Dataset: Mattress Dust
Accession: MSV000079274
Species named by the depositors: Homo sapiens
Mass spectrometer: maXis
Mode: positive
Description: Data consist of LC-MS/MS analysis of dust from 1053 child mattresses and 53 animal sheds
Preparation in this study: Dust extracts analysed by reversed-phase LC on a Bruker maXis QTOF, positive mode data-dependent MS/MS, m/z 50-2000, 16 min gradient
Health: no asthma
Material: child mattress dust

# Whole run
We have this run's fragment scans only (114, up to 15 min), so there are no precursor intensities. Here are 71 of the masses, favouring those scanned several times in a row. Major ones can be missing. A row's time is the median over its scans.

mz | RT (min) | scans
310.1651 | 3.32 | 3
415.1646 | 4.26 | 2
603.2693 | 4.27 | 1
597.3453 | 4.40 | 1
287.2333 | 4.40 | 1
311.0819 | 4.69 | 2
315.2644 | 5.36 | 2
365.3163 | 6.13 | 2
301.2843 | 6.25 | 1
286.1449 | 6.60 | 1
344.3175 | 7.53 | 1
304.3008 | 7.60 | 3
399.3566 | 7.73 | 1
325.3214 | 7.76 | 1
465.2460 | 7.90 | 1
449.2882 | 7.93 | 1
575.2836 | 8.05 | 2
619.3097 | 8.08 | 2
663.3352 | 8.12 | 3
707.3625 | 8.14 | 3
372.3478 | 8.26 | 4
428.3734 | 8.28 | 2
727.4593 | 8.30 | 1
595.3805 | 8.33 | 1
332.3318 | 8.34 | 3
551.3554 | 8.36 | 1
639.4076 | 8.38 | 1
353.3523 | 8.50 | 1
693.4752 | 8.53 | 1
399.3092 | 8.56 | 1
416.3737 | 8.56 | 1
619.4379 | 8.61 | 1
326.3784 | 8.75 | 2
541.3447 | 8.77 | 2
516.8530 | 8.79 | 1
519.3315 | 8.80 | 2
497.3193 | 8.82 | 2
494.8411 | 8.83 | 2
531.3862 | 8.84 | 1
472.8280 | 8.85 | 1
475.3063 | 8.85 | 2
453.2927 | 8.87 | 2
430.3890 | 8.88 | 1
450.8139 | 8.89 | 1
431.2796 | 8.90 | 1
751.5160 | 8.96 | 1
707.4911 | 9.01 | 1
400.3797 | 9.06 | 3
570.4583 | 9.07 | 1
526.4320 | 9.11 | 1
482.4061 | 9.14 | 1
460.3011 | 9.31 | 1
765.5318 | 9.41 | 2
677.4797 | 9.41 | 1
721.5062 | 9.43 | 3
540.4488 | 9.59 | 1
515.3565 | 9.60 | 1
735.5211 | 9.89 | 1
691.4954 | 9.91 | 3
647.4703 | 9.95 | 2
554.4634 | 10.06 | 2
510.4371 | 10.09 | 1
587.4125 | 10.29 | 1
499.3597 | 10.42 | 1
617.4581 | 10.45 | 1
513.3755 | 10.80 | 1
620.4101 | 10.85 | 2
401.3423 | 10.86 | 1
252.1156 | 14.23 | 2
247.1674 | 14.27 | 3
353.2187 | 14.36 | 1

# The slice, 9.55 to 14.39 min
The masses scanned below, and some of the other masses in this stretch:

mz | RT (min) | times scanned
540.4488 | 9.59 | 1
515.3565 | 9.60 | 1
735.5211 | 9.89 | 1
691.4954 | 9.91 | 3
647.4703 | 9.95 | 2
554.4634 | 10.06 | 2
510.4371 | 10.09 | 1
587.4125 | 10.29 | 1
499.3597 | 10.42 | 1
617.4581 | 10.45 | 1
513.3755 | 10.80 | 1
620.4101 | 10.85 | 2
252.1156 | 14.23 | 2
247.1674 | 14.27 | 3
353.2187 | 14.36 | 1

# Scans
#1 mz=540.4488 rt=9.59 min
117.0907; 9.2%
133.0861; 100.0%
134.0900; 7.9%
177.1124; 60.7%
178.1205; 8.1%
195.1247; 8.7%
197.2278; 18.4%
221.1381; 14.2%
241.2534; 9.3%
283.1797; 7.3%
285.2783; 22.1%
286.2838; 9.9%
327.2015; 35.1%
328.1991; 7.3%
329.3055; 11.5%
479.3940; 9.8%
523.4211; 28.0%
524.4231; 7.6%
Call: C28H62NO8+; most likely C28H58O8 as [M+NH4]+. No structure assigned. Confidence 0.84. Likely class: Organooxygen compounds. A better scan would help confirm this.
Chance of each structure for C28H58O8 [M+NH4]+:
CCCCCCCCCCCCCCOCCOCCOCCOCCOCCOCCOCCO (36%)
other (64%)
Assigned peaks:
m/z 117.0907 C6H13O2+
m/z 197.2278 C14H29+
m/z 241.2534 C16H33O+
m/z 285.2783 C18H37O2+
m/z 327.2015 C14H31O8+
m/z 328.1991 C13H30NO8+
m/z 479.3940 C26H55O7+ (C2H7NO lost)
m/z 523.4211 C28H59O8+ (NH3 lost)

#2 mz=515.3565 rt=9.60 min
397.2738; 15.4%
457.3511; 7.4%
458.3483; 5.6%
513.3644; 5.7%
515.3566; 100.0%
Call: Ion formula probably C26H52NaO8+. Confidence 0.77.

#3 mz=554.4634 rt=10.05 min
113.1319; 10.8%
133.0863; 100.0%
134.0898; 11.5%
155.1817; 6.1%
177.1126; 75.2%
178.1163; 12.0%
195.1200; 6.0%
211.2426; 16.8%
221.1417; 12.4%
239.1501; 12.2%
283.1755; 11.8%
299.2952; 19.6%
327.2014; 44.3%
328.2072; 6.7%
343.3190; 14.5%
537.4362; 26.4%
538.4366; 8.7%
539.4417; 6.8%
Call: Tentatively CCCCCCCCCCCCCCCOCCOCCOCCOCCOCCOCCOCCO or a related isomer (C29H60O8, [M+NH4]+). Confidence 0.54. Likely class: Organooxygen compounds.
Assigned peaks:
m/z 113.1319 C8H17+
m/z 211.2426 C15H31+
m/z 239.1501 C10H23O6+
m/z 283.1755 C12H27O7+
m/z 299.2952 C19H39O2+
m/z 327.2014 C14H31O8+
m/z 537.4362 C29H61O8+ (NH3 lost)

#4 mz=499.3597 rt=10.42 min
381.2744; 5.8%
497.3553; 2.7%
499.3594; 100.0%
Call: C26H52NaO7+; most likely C26H52O7 as [M+Na]+. No structure assigned. Confidence 0.74. Likely class: Fatty Acyls. A better scan would help confirm this.
Chance of each structure for C26H52O7 [M+Na]+:
CCCCCCCCCCCCCCCC(=O)OCCOCCOCCOCCOCCO (33%)
CCCCCCCCOCCOCCOCCOCCOCCOC(=O)CCCCCCC (5%)
other (62%)

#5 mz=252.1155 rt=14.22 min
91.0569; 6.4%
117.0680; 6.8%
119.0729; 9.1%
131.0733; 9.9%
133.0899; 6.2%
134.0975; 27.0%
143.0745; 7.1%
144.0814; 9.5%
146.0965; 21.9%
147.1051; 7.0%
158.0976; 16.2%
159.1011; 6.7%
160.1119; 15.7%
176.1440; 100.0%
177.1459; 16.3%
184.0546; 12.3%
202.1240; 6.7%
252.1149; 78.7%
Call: Neutral losses: C5H8 to 184.0546. Tentative formulas, best first: C12H18N3OS+, score 0.21; C14H19ClNO+, score 0.11.

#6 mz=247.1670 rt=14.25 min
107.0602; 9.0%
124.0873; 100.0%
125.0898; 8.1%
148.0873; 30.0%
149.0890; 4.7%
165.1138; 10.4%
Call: Ion formula probably C12H19N6+. Confidence 0.74.
Assigned peaks:
m/z 107.0602 C6H7N2+
m/z 124.0873 C6H10N3+
m/z 148.0873 C8H10N3+ (C4H9N3 lost)
m/z 165.1138 C8H13N4+ (C4H6N2 lost)

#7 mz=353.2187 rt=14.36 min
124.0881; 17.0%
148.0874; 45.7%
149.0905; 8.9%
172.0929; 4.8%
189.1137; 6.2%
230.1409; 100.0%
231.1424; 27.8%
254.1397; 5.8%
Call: Tentative formulas, best first: C17H29N4O4+, score 0.16.

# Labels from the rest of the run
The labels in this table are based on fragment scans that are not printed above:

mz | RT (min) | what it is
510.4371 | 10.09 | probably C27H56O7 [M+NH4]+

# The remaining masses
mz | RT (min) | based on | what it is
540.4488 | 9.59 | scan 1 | probably C28H58O8 [M+NH4]+
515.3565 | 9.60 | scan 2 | tentatively C26H52NaO8+
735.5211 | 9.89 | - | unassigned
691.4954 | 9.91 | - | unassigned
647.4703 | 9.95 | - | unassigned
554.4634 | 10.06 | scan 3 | tentatively CCCCCCCCCCCCCCCOCCOCCOCCOCCOCCOCCOCCO or an isomer, C29H60O8 [M+NH4]+, usually a lab contaminant
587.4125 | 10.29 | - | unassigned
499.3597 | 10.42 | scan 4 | probably C26H52O7 [M+Na]+
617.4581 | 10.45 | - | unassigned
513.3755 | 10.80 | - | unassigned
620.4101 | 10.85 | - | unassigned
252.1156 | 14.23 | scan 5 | unassigned
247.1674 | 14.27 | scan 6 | tentatively C12H19N6+
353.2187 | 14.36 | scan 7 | unassigned